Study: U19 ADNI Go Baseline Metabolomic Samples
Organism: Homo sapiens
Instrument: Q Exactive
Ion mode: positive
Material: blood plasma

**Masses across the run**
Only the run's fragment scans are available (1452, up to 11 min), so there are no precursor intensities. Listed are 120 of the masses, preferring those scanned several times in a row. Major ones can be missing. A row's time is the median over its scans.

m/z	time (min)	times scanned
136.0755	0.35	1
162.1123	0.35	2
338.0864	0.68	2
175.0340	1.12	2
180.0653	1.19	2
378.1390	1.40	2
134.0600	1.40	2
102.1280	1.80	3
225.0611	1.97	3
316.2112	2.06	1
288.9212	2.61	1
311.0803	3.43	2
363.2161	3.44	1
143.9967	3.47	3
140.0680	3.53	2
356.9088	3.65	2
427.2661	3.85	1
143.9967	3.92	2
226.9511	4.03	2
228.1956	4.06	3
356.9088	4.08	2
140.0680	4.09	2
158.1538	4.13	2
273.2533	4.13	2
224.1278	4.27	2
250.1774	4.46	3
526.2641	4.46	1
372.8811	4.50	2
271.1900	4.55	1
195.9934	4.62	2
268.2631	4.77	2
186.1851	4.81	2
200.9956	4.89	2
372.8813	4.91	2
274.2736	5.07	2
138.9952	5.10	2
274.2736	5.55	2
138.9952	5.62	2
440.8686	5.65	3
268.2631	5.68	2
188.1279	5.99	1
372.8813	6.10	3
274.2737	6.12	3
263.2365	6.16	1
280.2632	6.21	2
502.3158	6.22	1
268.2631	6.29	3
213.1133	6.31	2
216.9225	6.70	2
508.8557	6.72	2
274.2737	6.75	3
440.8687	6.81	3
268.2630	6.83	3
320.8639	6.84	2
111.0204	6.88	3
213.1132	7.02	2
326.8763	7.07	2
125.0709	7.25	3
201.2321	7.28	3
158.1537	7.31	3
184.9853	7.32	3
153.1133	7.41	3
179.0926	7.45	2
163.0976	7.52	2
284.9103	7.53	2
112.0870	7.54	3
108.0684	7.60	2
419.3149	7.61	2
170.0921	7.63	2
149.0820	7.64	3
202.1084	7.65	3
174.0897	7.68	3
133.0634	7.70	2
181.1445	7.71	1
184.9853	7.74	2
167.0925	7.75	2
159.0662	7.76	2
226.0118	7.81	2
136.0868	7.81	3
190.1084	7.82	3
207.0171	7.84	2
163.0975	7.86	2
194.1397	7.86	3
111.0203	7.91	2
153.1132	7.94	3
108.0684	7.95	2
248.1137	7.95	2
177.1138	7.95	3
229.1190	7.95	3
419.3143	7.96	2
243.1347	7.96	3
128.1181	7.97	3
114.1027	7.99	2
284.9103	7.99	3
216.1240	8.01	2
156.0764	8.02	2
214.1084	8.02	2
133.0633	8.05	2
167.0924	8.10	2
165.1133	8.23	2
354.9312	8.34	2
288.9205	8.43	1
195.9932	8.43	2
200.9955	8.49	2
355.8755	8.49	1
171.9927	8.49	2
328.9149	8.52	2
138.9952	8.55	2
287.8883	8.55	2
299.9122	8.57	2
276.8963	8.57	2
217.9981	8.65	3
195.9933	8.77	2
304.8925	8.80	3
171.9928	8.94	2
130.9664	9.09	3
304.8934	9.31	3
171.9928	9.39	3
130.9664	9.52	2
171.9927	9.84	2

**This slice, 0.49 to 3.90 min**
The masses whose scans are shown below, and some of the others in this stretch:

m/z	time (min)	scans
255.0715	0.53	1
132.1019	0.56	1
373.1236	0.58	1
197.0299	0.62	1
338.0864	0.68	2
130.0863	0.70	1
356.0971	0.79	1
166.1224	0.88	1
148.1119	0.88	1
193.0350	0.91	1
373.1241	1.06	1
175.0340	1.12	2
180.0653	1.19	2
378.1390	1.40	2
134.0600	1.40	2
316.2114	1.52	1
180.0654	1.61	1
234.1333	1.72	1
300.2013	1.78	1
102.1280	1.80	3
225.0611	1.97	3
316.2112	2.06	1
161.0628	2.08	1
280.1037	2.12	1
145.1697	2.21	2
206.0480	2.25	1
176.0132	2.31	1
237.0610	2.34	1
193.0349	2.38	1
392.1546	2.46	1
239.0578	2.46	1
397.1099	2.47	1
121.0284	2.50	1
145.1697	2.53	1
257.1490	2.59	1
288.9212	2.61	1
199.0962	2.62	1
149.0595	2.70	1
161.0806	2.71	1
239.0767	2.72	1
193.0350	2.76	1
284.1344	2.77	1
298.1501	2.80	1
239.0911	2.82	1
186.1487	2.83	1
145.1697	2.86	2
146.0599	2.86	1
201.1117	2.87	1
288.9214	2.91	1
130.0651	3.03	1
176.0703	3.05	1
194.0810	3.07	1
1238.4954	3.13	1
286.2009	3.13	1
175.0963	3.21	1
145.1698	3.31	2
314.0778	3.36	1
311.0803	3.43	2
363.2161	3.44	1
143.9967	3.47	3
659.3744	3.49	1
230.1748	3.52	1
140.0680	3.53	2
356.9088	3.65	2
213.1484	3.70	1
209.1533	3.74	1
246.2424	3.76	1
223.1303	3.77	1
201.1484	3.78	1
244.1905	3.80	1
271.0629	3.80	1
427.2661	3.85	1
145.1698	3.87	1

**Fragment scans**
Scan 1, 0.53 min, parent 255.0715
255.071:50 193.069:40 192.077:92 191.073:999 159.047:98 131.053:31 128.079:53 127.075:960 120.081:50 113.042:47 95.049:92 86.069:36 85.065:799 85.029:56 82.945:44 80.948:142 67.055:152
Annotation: Candidate ion formulas, none certain: C9H19O4S2+ 0.78. The first would be C9H18O4S2 as [M+H]+. If C9H19O4S2+: peaks explained: 191.073 C8H15O3S+, 159.047 C7H11O2S+, 127.075 C7H11O2+, 113.042 C6H9S+, 95.049 C6H7O+, 85.065 C5H9O+, 85.029 C4H5O2+, 67.055 C5H7+. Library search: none.

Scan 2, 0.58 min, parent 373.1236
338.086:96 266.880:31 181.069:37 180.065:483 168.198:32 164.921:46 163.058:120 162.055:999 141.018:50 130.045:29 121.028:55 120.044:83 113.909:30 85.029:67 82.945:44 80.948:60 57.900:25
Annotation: Likely formula C15H17NO9 ([M+NH4]+, ion C15H21N2O9+).
Peak assignments:
- 85.029 C4H5O2+
- 120.044 C7H6NO+
- 121.028 C7H5O2+
- 141.018 C6H5O4+
- 162.055 C9H8NO2+
- 180.065 C9H10NO3+ loss of C6H11NO6
Candidates for C15H17NO9 [M+NH4]+, with the chance of each:
- CC(=O)Nc1ccc(C(=O)OC2OC(C(=O)O)C(O)C(O)C2O)cc1 (in silico) (14%)
- not listed (86%)

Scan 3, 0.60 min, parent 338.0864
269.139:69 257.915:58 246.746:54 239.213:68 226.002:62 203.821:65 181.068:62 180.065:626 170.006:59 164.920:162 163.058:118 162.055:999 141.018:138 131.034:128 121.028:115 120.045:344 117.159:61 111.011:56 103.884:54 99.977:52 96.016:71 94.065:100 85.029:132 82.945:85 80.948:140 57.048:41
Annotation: Composition C15H16NO8+; not identified further.
Peak assignments:
- 85.029 C4H5O2+
- 94.065 C6H8N+
- 120.045 C7H6NO+
- 121.028 C7H5O2+
- 131.034 C5H7O4+
- 141.018 C6H5O4+ loss of C9H11NO4
- 162.055 C9H8NO2+ loss of C6H8O6
- 180.065 C9H10NO3+ loss of C6H6O5

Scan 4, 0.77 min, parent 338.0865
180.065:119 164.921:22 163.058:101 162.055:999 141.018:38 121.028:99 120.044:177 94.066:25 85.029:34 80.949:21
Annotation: Composition C15H16NO8+; not identified further.
Peak assignments:
- 120.044 C7H6NO+
- 121.028 C7H5O2+
- 162.055 C9H8NO2+ loss of C6H8O6
- 180.065 C9H10NO3+ loss of C6H6O5

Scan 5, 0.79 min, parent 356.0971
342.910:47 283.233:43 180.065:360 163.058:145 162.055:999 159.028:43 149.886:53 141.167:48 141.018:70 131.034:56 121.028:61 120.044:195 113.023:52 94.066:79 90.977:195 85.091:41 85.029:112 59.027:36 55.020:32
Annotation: Likely formula C15H17NO9 ([M+H]+, ion C15H18NO9+).
Peak assignments:
- 85.029 C4H5O2+
- 94.066 C6H8N+
- 113.023 C5H5O3+
- 120.044 C7H6NO+
- 121.028 C7H5O2+
- 131.034 C5H7O4+
- 141.018 C6H5O4+
- 159.028 C6H7O5+ loss of C9H11NO4
- 162.055 C9H8NO2+ loss of C6H10O7
- 180.065 C9H10NO3+ loss of C6H8O6
Candidates for C15H17NO9 [M+H]+, with the chance of each:
- CC(=O)Nc1ccc(C(=O)OC2OC(C(=O)O)C(O)C(O)C2O)cc1 (in silico) (17%)
- not listed (83%)

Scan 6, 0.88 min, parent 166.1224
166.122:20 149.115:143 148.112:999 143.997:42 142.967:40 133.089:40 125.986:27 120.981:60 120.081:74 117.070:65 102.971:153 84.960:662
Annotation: Composition C10H16NO+; not identified further.
Peak assignments:
- 117.070 C9H9+
- 120.081 C8H10N+ loss of C2H6O
- 148.112 C10H14N+ loss of H2O
- 166.122 C10H16NO+ precursor

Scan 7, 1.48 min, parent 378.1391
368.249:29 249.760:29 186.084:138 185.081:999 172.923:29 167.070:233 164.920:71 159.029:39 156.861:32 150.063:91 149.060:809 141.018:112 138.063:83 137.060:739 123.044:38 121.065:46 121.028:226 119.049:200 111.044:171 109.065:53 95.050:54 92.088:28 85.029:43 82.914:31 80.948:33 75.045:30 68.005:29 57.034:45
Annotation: Likely formula C15H20O10 ([M+NH4]+, ion C15H24NO10+).
Peak assignments:
- 57.034 C3H5O+
- 85.029 C4H5O2+
- 95.050 C6H7O+
- 109.065 C7H9O+
- 111.044 C6H7O2+
- 119.049 C8H7O+
- 121.028 C7H5O2+
- 121.065 C8H9O+
- 137.060 C8H9O2+
- 141.018 C6H5O4+
- 149.060 C9H9O2+
- 167.070 C9H11O3+
- 185.081 C9H13O4+ loss of C6H11NO6
Candidates for C15H20O10 [M+NH4]+, with the chance of each:
- O=C(O)C1OC(Oc2ccccc2OCC(O)CO)C(O)C(O)C1O (in silico) (15%)
- not listed (85%)

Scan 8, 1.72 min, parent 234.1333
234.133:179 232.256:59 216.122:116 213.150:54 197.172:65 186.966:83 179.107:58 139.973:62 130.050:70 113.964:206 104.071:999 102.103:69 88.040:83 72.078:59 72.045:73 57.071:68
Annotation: Tentatively Methyl pantothenate, COC(=O)CCNC(=O)C(O)C(C)(C)CO or a related isomer (C10H19NO5, [M+H]+).
Peak assignments:
- 57.071 C4H9+ loss of C6H11NO5
- 72.045 C3H6NO+ loss of C7H14O4
- 88.040 C3H6NO2+ loss of C7H14O3
- 104.071 C4H10NO2+ loss of C6H10O3
- 130.050 C5H8NO3+ loss of C5H12O2
- 216.122 C10H18NO4+ loss of H2O
- 234.133 C10H20NO5+ precursor
Candidates for C10H19NO5 [M+H]+, with the chance of each:
- Methyl pantothenate, COC(=O)CCNC(=O)C(O)C(C)(C)CO (44%)
- not listed (56%)

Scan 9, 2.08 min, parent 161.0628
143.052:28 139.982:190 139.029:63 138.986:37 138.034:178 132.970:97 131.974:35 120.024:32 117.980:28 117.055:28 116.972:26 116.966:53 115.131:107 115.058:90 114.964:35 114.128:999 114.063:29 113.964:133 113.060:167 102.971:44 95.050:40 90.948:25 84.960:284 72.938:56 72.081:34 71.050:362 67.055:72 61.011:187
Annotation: Ion formula probably C7H13O2S+. Possibly formed in the source. Some main peaks are unassigned, so the spectrum may be mixed.

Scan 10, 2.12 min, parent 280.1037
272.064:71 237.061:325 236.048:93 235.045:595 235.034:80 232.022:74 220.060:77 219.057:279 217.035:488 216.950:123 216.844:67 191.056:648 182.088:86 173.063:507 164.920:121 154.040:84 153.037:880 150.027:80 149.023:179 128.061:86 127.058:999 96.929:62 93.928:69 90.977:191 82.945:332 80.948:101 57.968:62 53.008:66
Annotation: Candidate ion formulas, none certain: C11H22NO3S2+ 0.29. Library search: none.

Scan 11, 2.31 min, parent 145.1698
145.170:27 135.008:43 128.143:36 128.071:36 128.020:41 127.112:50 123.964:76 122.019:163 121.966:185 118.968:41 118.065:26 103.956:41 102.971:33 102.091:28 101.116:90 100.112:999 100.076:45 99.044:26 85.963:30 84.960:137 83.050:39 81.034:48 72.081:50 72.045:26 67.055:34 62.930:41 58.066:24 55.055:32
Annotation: Likely formula C8H20N2 ([M+H]+, ion C8H21N2+).
Peak assignments:
- 72.081 C4H10N+ loss of C4H11N
- 100.112 C6H14N+ loss of C2H7N
- 145.170 C8H21N2+ precursor
Candidates for C8H20N2 [M+H]+, with the chance of each:
- N,N'-diethylbutane-1,4-diamine, CCNCCCCNCC (27%)
- not listed (73%)

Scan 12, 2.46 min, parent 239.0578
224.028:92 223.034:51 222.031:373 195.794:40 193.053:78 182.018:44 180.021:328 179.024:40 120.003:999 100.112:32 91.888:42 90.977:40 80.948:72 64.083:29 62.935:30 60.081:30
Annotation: Ion formula probably C11H12ClN2O2+. This spectrum alone may not be enough to confirm it. Some main peaks are unassigned, so the spectrum may be mixed.

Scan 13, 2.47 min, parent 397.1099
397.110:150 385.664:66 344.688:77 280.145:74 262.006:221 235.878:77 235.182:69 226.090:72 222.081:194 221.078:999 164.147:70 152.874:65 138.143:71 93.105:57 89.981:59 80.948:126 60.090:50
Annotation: Ion formula probably C16H22NaO10+.
Peak assignments:
- 221.078 C10H14NaO4+ loss of C6H8O6
- 397.110 C16H22NaO10+ precursor

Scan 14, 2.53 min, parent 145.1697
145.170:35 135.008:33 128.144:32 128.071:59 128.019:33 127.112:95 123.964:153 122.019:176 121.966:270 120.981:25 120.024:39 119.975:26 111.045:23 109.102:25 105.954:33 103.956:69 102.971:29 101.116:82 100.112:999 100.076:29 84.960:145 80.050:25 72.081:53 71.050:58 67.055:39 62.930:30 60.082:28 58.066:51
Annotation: Likely formula C8H20N2 ([M+H]+, ion C8H21N2+).
Peak assignments:
- 58.066 C3H8N+ loss of C5H13N
- 72.081 C4H10N+ loss of C4H11N
- 100.112 C6H14N+ loss of C2H7N
- 145.170 C8H21N2+ precursor
Candidates for C8H20N2 [M+H]+, with the chance of each:
- N,N'-diethylbutane-1,4-diamine, CCNCCCCNCC (27%)
- not listed (73%)

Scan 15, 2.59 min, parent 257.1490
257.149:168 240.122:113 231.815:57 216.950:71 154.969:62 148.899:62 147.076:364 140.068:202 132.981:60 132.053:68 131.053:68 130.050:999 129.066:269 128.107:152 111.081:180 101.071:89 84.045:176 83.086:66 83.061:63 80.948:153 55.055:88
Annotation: Likely formula C12H20N2O4 ([M+H]+, ion C12H21N2O4+).
Peak assignments:
- 55.055 C4H7+
- 83.061 C4H7N2+ loss of C8H14O4
- 83.086 C6H11+ loss of C6H10N2O4
- 84.045 C4H6NO+ loss of C8H15NO3
- 101.071 C4H9N2O+ loss of C8H12O3
- 111.081 C7H11O+ loss of C5H10N2O3
- 128.107 C7H14NO+ loss of C5H7NO3
- 129.066 C5H9N2O2+ loss of C7H12O2
- 130.050 C5H8NO3+ loss of C7H13NO
- 147.076 C5H11N2O3+ loss of C7H10O
- 240.122 C12H18NO4+ loss of NH3
- 257.149 C12H21N2O4+ precursor
Candidates for C12H20N2O4 [M+H]+, with the chance of each:
- N(2)-[(2E)-3-methylhex-2-enoyl]-glutamine, CCCC(C)=CC(=O)NC(CCC(N)=O)C(=O)O (17%)
- 5-amino-2-(hept-2-enoylamino)-5-oxopentanoic acid, CCCCC=CC(=O)NC(CCC(N)=O)C(=O)O (in silico) (6%)
- not listed (77%)

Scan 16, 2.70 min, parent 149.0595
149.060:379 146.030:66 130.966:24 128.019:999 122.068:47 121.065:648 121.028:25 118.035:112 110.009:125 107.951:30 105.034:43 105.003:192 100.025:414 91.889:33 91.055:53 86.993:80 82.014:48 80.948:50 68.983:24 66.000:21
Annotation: Composition C9H9O2+; not identified further. Possibly formed in the source. Some main peaks are unassigned, so the spectrum may be mixed.

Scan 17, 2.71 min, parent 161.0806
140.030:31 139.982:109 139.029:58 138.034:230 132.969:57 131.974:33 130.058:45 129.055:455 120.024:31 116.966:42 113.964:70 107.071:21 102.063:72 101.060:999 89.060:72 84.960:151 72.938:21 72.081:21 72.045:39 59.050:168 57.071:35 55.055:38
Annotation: Likely formula C7H12O4 ([M+H]+, ion C7H13O4+).
Peak assignments:
- 59.050 C3H7O+ loss of C4H6O3
- 89.060 C4H9O2+ loss of C3H4O2
- 101.060 C5H9O2+ loss of C2H4O2
- 129.055 C6H9O3+ loss of CH4O
Candidates for C7H12O4 [M+H]+, with the chance of each:
- Dimethyl glutarate, COC(=O)CCCC(=O)OC (37%)
- Methyl hexanedioate, COC(=O)CCCCC(=O)O (4%)
- dimethyl 2-methylbutanedioate, COC(=O)CC(C)C(=O)OC (3%)
- not listed (56%)

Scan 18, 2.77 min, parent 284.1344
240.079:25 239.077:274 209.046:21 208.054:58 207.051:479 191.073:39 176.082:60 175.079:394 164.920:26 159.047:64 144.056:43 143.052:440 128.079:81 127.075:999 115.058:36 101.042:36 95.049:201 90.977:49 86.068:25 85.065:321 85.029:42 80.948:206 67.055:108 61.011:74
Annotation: Losses from the precursor: C2H7N to 239.077. Small ions: 85.065 C5H9O+. Formula: undetermined. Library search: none.

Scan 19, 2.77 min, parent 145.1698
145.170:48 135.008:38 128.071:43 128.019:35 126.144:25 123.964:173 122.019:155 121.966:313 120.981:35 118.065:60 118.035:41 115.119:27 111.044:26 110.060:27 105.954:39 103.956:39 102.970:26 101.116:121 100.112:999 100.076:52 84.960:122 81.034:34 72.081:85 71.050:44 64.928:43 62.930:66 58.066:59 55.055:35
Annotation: Likely formula C8H20N2 ([M+H]+, ion C8H21N2+).
Peak assignments:
- 58.066 C3H8N+ loss of C5H13N
- 72.081 C4H10N+ loss of C4H11N
- 100.112 C6H14N+ loss of C2H7N
- 145.170 C8H21N2+ precursor
Candidates for C8H20N2 [M+H]+, with the chance of each:
- N,N'-diethylbutane-1,4-diamine, CCNCCCCNCC (27%)
- not listed (73%)

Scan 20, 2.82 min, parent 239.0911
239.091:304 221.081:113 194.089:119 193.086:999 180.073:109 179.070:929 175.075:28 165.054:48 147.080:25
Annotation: Likely formula C12H14O5 ([M+H]+, ion C12H15O5+).
Peak assignments:
- 165.054 C9H9O3+ loss of C3H6O2
- 179.070 C10H11O3+ loss of C2H4O2
- 193.086 C11H13O3+ loss of CH2O2
- 221.081 C12H13O4+ loss of H2O
- 239.091 C12H15O5+ precursor
Candidates for C12H14O5 [M+H]+, with the chance of each:
- 3-carboxy-4-methyl-5-propylene-2-furanpropanoic acid, CC=Cc1oc(CCC(=O)O)c(C(=O)O)c1C (40%)
- 3,4-dimethyl-5-carboxyethyl-2-furanacrylic acid, Cc1c(C=CC(=O)O)oc(CCC(=O)O)c1C (5%)
- not listed (55%)

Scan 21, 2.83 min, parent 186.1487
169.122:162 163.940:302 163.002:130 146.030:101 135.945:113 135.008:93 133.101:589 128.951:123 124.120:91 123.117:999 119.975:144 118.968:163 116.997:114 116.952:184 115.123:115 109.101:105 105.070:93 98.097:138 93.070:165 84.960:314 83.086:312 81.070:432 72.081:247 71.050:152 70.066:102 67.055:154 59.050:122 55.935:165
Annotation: Composition C10H20NO2+; not identified further.
Peak assignments:
- 59.050 C3H7O+ loss of C7H13NO
- 67.055 C5H7+ loss of C5H13NO2
- 71.050 C4H7O+ loss of C6H13NO
- 81.070 C6H9+ loss of C4H11NO2
- 83.086 C6H11+ loss of C4H9NO2
- 93.070 C7H9+
- 105.070 C8H9+
- 109.101 C8H13+ loss of C2H7NO2
- 123.117 C9H15+ loss of CH5NO2
- 133.101 C10H13+ loss of 2 H2O + NH3
- 169.122 C10H17O2+ loss of NH3

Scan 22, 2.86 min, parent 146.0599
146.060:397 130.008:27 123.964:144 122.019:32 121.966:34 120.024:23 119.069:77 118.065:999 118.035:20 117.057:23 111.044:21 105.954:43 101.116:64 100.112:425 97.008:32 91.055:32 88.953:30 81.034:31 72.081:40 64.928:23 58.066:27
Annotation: Composition C9H8NO+; not identified further.
Peak assignments:
- 118.065 C8H8N+ loss of CO
- 146.060 C9H8NO+ precursor

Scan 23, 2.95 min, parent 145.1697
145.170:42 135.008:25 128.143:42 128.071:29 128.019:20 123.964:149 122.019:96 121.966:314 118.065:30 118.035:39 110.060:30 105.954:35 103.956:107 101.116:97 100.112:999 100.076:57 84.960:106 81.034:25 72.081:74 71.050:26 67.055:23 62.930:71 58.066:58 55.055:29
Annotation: Likely formula C8H20N2 ([M+H]+, ion C8H21N2+).
Peak assignments:
- 58.066 C3H8N+ loss of C5H13N
- 72.081 C4H10N+ loss of C4H11N
- 100.112 C6H14N+ loss of C2H7N
- 128.143 C8H18N+ loss of NH3
- 145.170 C8H21N2+ precursor
Candidates for C8H20N2 [M+H]+, with the chance of each:
- N,N'-diethylbutane-1,4-diamine, CCNCCCCNCC (28%)
- not listed (72%)

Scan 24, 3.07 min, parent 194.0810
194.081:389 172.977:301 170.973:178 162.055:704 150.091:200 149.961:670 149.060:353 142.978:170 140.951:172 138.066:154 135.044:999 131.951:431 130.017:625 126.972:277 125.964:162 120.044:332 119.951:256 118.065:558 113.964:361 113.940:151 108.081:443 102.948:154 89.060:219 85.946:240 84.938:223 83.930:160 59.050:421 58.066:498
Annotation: Likely formula C10H11NO3 ([M+H]+, ion C10H12NO3+).

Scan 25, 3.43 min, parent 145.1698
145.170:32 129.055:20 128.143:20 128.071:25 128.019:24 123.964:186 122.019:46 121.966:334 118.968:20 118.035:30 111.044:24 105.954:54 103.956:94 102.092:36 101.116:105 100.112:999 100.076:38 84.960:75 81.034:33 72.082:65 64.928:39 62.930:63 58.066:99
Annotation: Likely formula C8H20N2 ([M+H]+, ion C8H21N2+).
Peak assignments:
- 58.066 C3H8N+ loss of C5H13N
- 72.082 C4H10N+ loss of C4H11N
- 100.112 C6H14N+ loss of C2H7N
- 145.170 C8H21N2+ precursor
Candidates for C8H20N2 [M+H]+, with the chance of each:
- N,N'-diethylbutane-1,4-diamine, CCNCCCCNCC (28%)
- not listed (72%)

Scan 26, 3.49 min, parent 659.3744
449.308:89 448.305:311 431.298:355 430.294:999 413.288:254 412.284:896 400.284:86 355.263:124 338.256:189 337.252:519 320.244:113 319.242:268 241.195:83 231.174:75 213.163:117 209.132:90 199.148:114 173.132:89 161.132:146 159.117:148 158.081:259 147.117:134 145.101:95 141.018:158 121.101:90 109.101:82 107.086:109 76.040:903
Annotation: Likely formula C32H51NO12 ([M+NH4]+, ion C32H55N2O12+).
Peak assignments:
- 76.040 C2H6NO2+
- 107.086 C8H11+
- 109.101 C8H13+
- 121.101 C9H13+
- 141.018 C6H5O4+
- 145.101 C11H13+
- 147.117 C11H15+
- 158.081 C7H12NO3+
- 159.117 C12H15+
- 161.132 C12H17+
- 173.132 C13H17+
- 199.148 C15H19+
- 209.132 C16H17+
- 213.163 C16H21+
- 231.174 C16H23O+
- 241.195 C18H25+
- 319.242 C24H31+
- 337.252 C24H33O+
- 355.263 C24H35O2+
- 400.284 C25H38NO3+
- 430.294 C26H40NO4+
- 448.305 C26H42NO5+
Candidates for C32H51NO12 [M+NH4]+, with the chance of each:
- CC(CCC(=O)NCC(=O)O)C1CCC2C3CCC4CC(OC5OC(C(=O)O)C(O)C(O)C5O)CC(O)C4(C)C3CC(O)C12C (5%)
- CC(CCC(=O)NCC(=O)O)C1CCC2C3C(O)CC4CC(OC5OC(C(=O)O)C(O)C(O)C5O)CCC4(C)C3CC(O)C12C (4%)
- CC(CCC(=O)NCC(=O)O)C1CCC2C3C(OC4OC(C(=O)O)C(O)C(O)C4O)C(O)C4CC(O)CCC4(C)C3CCC12C (in silico) (3%)
- not listed (88%)

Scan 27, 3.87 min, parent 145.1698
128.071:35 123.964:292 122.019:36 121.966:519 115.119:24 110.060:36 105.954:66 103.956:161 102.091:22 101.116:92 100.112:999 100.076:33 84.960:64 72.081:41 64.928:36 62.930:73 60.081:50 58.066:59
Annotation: Likely formula C8H20N2 ([M+H]+, ion C8H21N2+). Class: Organonitrogen compounds.
Peak assignments:
- 58.066 C3H8N+ loss of C5H13N
- 60.081 C3H10N+ loss of C5H11N
- 72.081 C4H10N+ loss of C4H11N
- 100.112 C6H14N+ loss of C2H7N
Candidates for C8H20N2 [M+H]+, with the chance of each:
- N,N'-diethylbutane-1,4-diamine, CCNCCCCNCC (27%)
- not listed (73%)

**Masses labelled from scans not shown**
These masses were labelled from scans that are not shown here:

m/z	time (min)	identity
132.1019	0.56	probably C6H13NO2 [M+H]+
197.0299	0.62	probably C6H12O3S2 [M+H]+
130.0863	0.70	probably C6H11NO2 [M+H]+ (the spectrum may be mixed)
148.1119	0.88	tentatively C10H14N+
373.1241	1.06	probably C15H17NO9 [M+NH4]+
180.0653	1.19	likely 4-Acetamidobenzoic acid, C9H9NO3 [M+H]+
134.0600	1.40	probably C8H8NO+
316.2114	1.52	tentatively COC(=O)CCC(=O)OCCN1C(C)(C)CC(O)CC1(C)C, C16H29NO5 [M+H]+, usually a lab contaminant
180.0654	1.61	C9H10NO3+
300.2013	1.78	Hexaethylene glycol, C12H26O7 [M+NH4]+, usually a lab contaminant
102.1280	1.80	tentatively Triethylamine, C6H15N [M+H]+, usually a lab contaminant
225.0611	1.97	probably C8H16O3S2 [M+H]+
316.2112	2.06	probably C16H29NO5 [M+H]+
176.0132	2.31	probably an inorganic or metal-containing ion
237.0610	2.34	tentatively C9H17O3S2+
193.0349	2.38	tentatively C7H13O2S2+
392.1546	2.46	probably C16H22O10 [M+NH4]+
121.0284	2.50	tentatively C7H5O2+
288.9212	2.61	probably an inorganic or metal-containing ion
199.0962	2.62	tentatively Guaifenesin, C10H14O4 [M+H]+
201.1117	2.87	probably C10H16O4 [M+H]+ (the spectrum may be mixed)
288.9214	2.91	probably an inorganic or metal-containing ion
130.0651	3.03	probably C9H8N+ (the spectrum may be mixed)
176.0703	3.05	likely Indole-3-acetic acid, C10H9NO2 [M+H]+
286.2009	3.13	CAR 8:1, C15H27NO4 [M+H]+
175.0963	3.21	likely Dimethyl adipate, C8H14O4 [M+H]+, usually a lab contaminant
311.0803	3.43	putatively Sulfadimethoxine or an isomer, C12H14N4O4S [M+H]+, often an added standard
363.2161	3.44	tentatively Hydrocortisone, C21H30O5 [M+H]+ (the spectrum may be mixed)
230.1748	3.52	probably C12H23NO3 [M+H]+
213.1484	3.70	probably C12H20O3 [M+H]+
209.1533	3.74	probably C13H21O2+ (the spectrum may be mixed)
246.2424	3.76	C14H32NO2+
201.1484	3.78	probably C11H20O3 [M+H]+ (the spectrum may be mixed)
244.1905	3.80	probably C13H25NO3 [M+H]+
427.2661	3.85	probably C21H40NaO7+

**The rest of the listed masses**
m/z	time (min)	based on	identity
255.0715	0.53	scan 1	no label
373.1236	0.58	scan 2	probably C15H17NO9 [M+NH4]+
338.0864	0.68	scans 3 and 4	C15H16NO8+
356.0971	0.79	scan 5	probably C15H17NO9 [M+H]+
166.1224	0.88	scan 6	C10H16NO+
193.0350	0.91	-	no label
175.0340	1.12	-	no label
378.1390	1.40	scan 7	probably C15H20O10 [M+NH4]+
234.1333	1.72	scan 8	tentatively Methyl pantothenate or an isomer, C10H19NO5 [M+H]+
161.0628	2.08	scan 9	tentatively C7H13O2S+ (the spectrum may be mixed)
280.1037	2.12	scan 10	no label
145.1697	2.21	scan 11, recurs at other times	probably C8H20N2 [M+H]+ (perhaps background, or a peak's tail)
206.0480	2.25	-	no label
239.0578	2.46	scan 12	tentatively C11H12ClN2O2+ (the spectrum may be mixed)
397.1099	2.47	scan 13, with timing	probably [M+Na]+ of the molecule that gives 392.1546 (C16H22O10)
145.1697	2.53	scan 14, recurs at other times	probably C8H20N2 [M+H]+ (perhaps background, or a peak's tail)
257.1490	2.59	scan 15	probably C12H20N2O4 [M+H]+
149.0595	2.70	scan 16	probably C9H9O2+ (the spectrum may be mixed)
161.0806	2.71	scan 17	probably C7H12O4 [M+H]+
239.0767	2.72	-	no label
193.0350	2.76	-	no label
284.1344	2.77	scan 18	no label
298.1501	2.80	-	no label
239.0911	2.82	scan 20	probably C12H14O5 [M+H]+
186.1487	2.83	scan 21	C10H20NO2+
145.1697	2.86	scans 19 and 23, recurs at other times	probably C8H20N2 [M+H]+ (perhaps background, or a peak's tail)
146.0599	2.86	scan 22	C9H8NO+
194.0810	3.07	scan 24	probably C10H11NO3 [M+H]+
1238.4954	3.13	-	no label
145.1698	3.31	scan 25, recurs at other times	probably C8H20N2 [M+H]+ (perhaps background, or a peak's tail)
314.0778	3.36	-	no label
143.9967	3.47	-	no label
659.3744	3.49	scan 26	probably C32H51NO12 [M+NH4]+
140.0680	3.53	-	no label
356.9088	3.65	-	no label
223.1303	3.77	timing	probably [M+Na]+ of the molecule that gives 201.1484 (C11H20O3)
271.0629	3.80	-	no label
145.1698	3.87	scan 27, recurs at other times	probably C8H20N2 [M+H]+ (perhaps background, or a peak's tail)

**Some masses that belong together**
- At 2.46 min, 2 masses probably come from one molecule, C16H22O10: 392.1546 [M+NH4]+ and 397.1099 [M+Na]+.
- At 3.78 min, 2 masses probably come from one molecule, C11H20O3: 201.1484 [M+H]+ and 223.1303 [M+Na]+.